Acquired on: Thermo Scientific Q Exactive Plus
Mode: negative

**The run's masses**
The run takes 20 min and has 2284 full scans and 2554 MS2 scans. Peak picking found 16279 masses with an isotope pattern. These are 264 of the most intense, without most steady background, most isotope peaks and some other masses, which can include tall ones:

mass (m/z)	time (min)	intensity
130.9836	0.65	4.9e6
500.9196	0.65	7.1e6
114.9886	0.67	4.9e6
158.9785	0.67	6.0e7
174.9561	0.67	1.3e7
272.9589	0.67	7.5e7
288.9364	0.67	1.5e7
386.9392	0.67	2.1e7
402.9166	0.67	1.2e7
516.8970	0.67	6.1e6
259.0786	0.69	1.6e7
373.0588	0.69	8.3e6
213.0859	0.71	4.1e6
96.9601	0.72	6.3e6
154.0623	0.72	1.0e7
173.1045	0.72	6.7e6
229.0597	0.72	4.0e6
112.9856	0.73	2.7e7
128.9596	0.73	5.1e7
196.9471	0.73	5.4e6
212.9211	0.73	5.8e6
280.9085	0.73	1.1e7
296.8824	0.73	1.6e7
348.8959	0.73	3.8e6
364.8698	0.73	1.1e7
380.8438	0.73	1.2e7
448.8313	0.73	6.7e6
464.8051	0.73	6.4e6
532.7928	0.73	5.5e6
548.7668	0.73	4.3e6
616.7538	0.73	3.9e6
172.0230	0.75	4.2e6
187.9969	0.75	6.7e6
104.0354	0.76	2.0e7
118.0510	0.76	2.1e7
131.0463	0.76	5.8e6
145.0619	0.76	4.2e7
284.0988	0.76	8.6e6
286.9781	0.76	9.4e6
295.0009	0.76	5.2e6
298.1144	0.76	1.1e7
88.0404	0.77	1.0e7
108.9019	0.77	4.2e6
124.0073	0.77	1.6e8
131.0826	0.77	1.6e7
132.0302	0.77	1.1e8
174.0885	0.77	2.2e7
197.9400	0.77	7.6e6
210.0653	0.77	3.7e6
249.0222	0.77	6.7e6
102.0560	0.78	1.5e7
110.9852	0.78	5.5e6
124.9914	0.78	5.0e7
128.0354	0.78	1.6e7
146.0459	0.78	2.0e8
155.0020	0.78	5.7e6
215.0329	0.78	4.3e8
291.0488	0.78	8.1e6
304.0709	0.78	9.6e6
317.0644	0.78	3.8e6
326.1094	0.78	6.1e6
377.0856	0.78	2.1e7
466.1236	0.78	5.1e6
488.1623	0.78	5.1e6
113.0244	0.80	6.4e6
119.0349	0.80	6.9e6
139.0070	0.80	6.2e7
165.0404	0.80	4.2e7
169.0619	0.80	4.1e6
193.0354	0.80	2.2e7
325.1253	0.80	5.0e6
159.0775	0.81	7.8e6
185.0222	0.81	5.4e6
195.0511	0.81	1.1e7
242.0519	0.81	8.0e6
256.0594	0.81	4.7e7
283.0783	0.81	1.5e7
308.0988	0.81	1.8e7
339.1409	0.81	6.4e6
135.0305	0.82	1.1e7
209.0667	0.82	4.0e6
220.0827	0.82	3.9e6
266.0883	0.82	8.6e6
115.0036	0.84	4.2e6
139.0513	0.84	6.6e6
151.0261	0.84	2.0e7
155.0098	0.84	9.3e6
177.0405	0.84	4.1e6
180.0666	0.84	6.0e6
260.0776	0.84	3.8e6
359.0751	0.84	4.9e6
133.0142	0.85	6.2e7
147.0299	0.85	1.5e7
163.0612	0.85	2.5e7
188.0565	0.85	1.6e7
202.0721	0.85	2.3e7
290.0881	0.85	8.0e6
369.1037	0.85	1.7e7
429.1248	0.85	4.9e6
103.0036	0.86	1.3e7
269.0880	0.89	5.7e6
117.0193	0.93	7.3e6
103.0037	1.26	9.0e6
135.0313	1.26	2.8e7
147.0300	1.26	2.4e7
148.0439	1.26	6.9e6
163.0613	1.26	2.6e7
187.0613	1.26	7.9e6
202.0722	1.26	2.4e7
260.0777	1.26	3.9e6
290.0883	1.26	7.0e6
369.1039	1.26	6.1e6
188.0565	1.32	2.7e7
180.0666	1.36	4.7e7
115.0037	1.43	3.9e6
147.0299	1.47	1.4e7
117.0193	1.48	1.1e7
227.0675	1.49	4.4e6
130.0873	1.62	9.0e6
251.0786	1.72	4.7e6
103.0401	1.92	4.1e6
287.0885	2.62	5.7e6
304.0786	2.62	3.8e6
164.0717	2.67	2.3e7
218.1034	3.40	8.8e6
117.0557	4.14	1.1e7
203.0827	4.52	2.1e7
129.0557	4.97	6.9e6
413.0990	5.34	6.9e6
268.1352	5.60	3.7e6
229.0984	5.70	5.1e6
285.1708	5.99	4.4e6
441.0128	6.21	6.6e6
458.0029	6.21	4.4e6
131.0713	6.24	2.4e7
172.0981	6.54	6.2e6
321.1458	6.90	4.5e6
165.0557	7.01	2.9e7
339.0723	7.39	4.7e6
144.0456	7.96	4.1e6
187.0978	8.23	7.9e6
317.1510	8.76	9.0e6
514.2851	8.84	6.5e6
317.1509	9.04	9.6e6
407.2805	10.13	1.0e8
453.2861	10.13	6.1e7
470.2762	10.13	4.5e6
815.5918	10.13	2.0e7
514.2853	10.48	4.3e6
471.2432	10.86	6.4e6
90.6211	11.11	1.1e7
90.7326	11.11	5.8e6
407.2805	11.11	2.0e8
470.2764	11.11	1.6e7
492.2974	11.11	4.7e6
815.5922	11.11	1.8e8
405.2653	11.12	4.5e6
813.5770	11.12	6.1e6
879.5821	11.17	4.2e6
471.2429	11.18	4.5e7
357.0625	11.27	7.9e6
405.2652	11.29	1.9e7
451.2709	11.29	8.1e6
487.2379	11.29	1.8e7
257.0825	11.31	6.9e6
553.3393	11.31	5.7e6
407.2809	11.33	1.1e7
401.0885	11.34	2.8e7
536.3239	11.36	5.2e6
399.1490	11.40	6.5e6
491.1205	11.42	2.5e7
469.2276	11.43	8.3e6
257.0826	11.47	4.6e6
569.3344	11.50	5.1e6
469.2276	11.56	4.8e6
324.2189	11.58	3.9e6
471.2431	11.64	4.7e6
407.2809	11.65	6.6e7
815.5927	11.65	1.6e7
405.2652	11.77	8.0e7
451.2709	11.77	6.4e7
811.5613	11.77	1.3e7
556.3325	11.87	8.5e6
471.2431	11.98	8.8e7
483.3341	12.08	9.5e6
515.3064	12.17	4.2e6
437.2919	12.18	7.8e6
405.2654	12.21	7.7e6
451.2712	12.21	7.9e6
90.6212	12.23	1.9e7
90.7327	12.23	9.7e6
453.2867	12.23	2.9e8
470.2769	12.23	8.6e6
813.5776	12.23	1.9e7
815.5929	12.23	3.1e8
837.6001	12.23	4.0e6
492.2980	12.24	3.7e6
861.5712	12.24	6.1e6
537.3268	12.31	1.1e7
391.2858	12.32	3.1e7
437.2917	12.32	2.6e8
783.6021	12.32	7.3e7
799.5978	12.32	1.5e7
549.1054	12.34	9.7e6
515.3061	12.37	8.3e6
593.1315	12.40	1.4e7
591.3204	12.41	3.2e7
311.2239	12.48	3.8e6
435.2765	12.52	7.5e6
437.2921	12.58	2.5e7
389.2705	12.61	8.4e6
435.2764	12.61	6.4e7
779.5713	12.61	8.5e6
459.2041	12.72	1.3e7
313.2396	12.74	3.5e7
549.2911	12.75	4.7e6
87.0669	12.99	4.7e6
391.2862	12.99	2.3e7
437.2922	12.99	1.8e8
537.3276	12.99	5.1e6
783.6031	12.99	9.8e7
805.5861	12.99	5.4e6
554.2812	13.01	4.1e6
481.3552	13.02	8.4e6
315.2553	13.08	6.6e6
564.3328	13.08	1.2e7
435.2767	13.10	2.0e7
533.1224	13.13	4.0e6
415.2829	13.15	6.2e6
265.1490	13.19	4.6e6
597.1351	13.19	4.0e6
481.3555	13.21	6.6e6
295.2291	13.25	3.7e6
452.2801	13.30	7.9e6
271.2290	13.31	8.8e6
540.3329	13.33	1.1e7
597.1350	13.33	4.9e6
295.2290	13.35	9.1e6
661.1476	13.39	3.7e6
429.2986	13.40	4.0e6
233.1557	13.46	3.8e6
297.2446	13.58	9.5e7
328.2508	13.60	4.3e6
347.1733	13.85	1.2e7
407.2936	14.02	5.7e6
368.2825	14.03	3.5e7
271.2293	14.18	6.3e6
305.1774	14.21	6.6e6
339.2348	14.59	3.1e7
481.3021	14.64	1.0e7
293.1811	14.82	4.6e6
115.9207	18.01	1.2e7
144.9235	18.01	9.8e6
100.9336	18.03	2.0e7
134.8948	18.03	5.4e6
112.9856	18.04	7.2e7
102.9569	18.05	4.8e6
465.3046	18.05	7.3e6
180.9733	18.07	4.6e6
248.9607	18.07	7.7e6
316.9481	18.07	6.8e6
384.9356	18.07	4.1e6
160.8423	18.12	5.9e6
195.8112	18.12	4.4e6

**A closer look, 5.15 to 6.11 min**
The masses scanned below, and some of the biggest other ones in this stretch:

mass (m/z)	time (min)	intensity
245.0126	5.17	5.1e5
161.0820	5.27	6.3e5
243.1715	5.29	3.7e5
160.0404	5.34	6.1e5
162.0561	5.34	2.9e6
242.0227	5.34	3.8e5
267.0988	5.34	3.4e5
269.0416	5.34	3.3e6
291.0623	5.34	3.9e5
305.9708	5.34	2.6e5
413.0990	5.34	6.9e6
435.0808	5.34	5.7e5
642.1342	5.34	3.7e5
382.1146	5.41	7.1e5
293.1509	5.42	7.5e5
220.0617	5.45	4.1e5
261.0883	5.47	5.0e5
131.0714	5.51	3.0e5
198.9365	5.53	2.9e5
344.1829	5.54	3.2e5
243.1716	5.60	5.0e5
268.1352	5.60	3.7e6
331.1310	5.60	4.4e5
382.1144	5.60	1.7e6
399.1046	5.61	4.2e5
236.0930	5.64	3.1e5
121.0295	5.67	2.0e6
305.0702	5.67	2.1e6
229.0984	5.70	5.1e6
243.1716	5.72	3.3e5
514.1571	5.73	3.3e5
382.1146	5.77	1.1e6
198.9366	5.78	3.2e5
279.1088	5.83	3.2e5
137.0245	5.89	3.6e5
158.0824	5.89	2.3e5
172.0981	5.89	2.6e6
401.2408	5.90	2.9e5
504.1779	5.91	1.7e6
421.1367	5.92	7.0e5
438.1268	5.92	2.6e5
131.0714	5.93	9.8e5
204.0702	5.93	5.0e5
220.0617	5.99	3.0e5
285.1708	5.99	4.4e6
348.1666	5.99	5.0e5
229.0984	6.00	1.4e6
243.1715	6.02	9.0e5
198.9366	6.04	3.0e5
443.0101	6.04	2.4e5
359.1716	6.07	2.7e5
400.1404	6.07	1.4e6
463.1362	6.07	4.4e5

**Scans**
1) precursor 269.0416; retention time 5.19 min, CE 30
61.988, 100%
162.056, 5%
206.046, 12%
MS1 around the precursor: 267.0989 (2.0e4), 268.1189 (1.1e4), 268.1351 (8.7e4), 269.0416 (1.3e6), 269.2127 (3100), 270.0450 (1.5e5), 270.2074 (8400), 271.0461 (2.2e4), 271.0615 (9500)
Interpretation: Composition C10H9N2O7-; not identified further.
Peak assignments:
  162.056: C9H8NO2-

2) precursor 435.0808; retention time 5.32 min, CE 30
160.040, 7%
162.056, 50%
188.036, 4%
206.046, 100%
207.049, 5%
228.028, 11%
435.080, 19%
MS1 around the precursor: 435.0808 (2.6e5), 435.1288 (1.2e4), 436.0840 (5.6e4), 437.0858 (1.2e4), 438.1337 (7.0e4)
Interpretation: Ion formula probably C20H16N2NaO8-. This ion alone may not settle the call.
Peak assignments:
  160.040: C9H6NO2-
  162.056: C9H8NO2-
  206.046: C10H8NO4-
  228.028: C10H7NNaO4-
  435.080: C20H16N2NaO8- precursor

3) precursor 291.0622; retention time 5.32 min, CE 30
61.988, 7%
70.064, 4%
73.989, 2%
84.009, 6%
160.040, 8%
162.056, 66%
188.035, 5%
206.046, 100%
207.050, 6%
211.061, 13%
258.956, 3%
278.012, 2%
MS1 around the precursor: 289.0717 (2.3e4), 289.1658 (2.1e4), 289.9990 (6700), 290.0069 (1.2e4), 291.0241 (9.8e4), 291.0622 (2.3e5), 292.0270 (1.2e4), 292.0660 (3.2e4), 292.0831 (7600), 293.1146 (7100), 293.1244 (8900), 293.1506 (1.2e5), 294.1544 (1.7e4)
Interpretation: Ion C13H11N2O6-; neutral C13H12N2O6, RDBE 9; structure open.
Peak assignments:
  84.009: C3H2NO2-
  160.040: C9H6NO2-
  162.056: C9H8NO2-
  188.035: C10H6NO3-
  206.046: C10H8NO4- loss of C3H3NO2

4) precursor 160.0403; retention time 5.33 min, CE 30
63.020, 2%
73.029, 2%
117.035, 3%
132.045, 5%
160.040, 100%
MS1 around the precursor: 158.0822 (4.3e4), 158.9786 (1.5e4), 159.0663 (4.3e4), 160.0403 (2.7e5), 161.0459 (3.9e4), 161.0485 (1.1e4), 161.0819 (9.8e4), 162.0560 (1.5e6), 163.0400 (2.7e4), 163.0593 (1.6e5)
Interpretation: C9H6NO2-; most likely C9H7NO2 as [M-H]-. No structure assigned.
Peak assignments:
  117.035: C8H5O- loss of HNCO
  132.045: C8H6NO- loss of CO
  160.040: C9H6NO2- precursor
Structure candidates for C9H7NO2 [M-H]-, most likely first:
  0.11 1,5-isoquinolinediol, O=c1[nH]ccc2c(O)cccc12
  0.08 2,8-Quinolinediol, O=c1ccc2cccc(O)c2[nH]1
  0.07 quinoline-2,6-diol, Oc1ccc2nc(O)ccc2c1
  0.06 7-hydroxy-2H-isoquinolin-3-one, O=c1cc2ccc(O)cc2c[nH]1
  0.05 7-hydroxy-3-methylideneisoindol-1-one, C=C1NC(=O)c2c(O)cccc21
  0.63 not listed

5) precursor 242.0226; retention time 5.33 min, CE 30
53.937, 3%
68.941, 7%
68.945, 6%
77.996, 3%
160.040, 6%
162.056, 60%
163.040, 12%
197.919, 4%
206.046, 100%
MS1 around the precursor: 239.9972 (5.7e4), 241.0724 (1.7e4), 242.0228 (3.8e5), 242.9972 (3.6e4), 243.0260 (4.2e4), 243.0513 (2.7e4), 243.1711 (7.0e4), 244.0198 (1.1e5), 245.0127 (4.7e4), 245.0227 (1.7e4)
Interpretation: C10H9ClNO4-; most likely C10H10ClNO4 as [M-H]-. No structure assigned.
Peak assignments:
  160.040: C9H6NO2- loss of CH3ClO2
  162.056: C9H8NO2- loss of CHClO2
  163.040: C9H7O3- loss of CH2ClNO
  206.046: C10H8NO4- loss of HCl

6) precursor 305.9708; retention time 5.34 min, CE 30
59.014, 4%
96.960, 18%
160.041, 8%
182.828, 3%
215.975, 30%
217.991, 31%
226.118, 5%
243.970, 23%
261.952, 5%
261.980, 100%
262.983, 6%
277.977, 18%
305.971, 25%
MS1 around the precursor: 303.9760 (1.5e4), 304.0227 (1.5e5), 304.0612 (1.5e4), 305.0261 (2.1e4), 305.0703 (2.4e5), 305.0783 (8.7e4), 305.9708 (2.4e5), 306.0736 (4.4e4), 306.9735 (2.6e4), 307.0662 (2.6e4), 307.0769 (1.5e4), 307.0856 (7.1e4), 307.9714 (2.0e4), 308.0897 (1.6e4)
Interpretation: Likely inorganic or metal-containing ion.

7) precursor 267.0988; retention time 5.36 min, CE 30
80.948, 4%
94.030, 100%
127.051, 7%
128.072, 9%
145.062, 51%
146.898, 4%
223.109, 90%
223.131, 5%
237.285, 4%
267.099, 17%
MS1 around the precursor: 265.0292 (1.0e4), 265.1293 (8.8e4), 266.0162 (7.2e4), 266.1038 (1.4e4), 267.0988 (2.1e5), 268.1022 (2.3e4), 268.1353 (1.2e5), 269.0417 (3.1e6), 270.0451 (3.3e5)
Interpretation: C12H15N2O5-; most likely C12H16N2O5 as [M-H]-. No structure assigned. Class: Carboxylic acids and derivatives.
Peak assignments:
  94.030: C5H4NO-
  127.051: C5H7N2O2-
  128.072: C6H10NO2-
  145.062: C5H9N2O3-
  223.109: C11H15N2O3- loss of CO2
  267.099: C12H15N2O5- precursor
Structure candidates for C12H16N2O5 [M-H]-, most likely first:
  0.18 NC(CCCCn1cc(C(=O)O)ccc1=O)C(=O)O
  0.15 NC(CCCCn1c(C=O)ccc1C(=O)O)C(=O)O (in silico)
  0.67 not listed

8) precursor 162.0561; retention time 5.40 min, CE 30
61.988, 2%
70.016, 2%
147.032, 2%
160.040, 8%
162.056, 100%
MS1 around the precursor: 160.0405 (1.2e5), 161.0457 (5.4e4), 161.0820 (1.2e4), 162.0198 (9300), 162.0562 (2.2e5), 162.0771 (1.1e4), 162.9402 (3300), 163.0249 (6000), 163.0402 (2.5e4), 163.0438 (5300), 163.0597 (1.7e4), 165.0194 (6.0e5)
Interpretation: Composition C9H8NO2-; not identified further.

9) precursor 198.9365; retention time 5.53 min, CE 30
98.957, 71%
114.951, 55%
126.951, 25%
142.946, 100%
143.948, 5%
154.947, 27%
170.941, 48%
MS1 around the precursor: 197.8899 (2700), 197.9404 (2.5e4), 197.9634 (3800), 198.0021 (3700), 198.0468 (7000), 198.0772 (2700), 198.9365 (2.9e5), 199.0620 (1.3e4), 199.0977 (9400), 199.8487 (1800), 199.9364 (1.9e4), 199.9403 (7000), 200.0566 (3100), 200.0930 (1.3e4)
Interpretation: Likely inorganic or metal-containing ion.

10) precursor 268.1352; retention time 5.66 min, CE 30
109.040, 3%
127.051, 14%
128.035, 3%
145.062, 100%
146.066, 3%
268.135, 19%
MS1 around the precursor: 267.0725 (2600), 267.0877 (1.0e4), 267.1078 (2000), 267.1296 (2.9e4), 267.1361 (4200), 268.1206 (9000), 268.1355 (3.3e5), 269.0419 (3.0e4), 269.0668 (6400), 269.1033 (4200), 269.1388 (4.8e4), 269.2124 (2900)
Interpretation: No formula scored well. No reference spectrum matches.

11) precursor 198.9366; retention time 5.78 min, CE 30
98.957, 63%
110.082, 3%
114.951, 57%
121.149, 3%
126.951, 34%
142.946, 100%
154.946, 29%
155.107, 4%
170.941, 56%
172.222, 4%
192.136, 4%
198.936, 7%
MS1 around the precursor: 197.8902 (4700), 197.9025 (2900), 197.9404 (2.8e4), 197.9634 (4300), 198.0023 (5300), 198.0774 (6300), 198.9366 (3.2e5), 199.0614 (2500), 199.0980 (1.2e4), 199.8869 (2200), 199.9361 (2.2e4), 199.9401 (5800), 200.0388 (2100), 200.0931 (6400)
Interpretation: Likely inorganic or metal-containing ion.

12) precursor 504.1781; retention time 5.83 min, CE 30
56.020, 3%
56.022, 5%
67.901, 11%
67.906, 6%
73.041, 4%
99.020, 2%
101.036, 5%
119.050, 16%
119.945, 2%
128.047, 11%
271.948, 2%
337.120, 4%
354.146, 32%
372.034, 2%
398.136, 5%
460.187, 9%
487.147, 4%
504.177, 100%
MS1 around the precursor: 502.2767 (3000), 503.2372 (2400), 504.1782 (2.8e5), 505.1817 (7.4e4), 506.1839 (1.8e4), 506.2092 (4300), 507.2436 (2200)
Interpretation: Losses from the precursor: CO2 to 460.187. No formula scored well. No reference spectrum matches.

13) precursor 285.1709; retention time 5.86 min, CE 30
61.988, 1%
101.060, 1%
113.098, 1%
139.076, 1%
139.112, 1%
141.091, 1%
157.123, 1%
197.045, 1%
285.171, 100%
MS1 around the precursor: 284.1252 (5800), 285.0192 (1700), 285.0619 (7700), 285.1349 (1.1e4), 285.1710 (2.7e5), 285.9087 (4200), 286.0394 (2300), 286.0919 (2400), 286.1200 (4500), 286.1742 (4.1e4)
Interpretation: Ion formula probably C15H25O5-.
Peak assignments:
  101.060: C5H9O2-
  113.098: C7H13O-
  139.076: C8H11O2-
  139.112: C9H15O-
  141.091: C8H13O2-
  157.123: C9H17O2-
  285.171: C15H25O5- precursor

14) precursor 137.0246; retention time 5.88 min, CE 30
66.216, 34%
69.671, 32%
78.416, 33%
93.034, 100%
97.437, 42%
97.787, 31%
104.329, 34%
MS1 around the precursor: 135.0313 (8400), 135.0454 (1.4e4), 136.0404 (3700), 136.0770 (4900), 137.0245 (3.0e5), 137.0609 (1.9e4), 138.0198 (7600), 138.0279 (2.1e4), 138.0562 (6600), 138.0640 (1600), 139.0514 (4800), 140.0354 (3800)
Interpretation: Composition C7H5O3-; not identified further. A better scan would help confirm this. Some main peaks are unassigned, so the spectrum may be mixed.

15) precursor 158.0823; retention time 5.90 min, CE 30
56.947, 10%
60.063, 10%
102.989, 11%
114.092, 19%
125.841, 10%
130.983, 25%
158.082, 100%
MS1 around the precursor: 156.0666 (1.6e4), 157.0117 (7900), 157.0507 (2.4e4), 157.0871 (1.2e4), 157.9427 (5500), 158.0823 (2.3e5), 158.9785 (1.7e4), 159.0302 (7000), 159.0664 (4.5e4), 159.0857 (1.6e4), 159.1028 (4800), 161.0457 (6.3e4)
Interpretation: C7H12NO3-; most likely C7H13NO3 as [M-H]-. No structure assigned.

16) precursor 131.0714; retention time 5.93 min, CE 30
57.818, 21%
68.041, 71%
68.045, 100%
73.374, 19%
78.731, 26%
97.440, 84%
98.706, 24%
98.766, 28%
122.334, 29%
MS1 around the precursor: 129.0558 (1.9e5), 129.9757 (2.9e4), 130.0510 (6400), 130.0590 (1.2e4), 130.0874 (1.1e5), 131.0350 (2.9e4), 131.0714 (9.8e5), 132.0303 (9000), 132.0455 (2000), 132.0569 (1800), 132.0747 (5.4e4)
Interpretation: Composition C6H11O3-; not identified further. A better scan would help confirm this. Some main peaks are unassigned, so the spectrum may be mixed.

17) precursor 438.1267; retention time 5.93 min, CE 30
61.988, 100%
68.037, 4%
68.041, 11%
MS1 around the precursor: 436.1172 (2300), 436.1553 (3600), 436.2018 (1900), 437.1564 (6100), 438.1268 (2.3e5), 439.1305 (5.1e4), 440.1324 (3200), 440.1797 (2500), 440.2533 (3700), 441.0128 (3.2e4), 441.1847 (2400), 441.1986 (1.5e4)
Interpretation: Formula candidates: C16H24NO13- 0.31. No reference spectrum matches.

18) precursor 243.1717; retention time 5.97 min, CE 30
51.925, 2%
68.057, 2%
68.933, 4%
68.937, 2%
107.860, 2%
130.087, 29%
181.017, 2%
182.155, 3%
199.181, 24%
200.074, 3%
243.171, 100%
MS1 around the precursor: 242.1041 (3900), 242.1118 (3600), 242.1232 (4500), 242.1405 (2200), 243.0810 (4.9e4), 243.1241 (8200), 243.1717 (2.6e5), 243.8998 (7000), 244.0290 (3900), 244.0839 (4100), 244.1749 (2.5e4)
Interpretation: C12H23N2O3-; most likely C12H24N2O3 as [M-H]-. No structure assigned. Class: Carboxylic acids and derivatives.
Peak assignments:
  130.087: C6H12NO2-
  182.155: C11H20NO- loss of CH3NO2
  199.181: C11H23N2O- loss of CO2
  243.171: C12H23N2O3- precursor

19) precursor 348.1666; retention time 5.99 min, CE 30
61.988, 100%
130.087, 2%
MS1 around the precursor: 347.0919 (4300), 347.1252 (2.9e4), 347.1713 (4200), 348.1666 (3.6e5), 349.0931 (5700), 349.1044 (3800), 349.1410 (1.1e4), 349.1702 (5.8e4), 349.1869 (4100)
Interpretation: Ion formula probably C15H26NO8-.

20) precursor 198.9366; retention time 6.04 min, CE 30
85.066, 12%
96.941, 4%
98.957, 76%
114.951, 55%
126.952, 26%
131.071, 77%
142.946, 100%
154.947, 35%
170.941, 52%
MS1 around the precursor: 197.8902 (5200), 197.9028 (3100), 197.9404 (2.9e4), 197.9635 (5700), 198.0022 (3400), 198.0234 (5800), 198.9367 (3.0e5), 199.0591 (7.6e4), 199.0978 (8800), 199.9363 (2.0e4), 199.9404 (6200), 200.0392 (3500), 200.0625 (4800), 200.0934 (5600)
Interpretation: Likely inorganic or metal-containing ion.

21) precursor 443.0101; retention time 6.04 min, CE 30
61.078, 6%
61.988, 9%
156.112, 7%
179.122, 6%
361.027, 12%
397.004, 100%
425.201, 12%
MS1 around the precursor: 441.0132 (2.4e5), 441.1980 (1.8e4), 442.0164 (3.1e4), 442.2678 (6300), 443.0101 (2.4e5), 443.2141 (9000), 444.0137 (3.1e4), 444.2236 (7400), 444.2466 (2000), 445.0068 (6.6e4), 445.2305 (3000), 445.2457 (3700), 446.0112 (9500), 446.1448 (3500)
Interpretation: Ion formula probably C13H20Cl3O10-. The selected precursor is its M+2 isotope peak.

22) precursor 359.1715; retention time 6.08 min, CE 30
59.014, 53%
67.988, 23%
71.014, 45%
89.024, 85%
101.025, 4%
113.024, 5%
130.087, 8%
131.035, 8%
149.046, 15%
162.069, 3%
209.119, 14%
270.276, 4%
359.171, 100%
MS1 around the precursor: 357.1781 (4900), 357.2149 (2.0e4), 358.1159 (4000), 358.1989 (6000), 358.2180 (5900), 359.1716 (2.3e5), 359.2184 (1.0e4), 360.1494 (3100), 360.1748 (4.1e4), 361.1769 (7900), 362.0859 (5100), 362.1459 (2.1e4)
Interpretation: C17H27O8-; most likely C17H28O8 as [M-H]-. No structure assigned.
Peak assignments:
  59.014: C2H3O2-
  71.014: C3H3O2-
  89.024: C3H5O3-
  101.025: C4H5O3-
  113.024: C5H5O3-
  131.035: C5H7O4-
  149.046: C5H9O5-
  209.119: C12H17O3-
  359.171: C17H27O8- precursor

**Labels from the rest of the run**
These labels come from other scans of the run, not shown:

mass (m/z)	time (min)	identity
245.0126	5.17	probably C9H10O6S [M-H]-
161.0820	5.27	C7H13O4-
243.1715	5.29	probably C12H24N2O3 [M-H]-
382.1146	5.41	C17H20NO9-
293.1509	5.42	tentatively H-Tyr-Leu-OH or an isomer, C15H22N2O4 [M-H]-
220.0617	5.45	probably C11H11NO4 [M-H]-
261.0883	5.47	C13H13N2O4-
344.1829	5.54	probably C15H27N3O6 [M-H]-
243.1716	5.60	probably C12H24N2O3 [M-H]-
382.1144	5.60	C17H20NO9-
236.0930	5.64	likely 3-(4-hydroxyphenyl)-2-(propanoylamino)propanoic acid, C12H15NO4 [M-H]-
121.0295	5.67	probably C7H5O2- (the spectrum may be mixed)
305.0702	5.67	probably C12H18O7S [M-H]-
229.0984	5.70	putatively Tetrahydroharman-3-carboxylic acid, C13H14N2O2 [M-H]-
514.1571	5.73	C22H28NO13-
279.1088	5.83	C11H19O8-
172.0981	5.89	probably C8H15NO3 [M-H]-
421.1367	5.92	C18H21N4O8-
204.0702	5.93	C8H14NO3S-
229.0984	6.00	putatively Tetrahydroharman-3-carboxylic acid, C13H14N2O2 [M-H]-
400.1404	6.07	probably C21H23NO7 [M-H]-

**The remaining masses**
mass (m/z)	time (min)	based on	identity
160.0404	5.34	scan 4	probably C9H7NO2 [M-H]-
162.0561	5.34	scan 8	probably C9H8NO2-
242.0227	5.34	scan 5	probably C10H10ClNO4 [M-H]-
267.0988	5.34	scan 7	probably C12H16N2O5 [M-H]-
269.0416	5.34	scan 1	C10H9N2O7-
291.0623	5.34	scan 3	C13H11N2O6-
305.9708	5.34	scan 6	probably an inorganic or metal-containing ion
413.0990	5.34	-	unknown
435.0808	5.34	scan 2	tentatively C20H16N2NaO8-
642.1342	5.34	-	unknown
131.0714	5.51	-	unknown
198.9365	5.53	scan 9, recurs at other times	probably an inorganic or metal-containing ion (perhaps background, or a peak's tail)
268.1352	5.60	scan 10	unknown
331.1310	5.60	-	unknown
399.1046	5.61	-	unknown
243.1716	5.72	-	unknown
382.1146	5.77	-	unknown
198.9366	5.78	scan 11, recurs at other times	probably an inorganic or metal-containing ion (perhaps background, or a peak's tail)
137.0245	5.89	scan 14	probably C7H5O3- (the spectrum may be mixed)
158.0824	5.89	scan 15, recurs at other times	probably C7H13NO3 [M-H]- (perhaps background, or a peak's tail)
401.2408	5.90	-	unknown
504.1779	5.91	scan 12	unknown
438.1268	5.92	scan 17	unknown
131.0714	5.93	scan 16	probably C6H11O3- (the spectrum may be mixed)
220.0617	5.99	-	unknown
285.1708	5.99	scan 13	tentatively C15H25O5-
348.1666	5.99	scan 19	tentatively C15H26NO8-
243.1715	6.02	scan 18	probably C12H24N2O3 [M-H]-
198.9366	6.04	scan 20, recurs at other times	probably an inorganic or metal-containing ion (perhaps background, or a peak's tail)
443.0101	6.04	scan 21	perhaps an isotope peak of C13H20Cl3O10-
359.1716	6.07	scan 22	probably C17H28O8 [M-H]-
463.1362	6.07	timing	probably [M+NO3]- of the molecule that gives 400.1404 (C21H23NO7)

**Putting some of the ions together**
- At 6.07 min, 2 masses probably come from one molecule, C21H23NO7: 400.1404 [M-H]- and 463.1362 [M+NO3]-.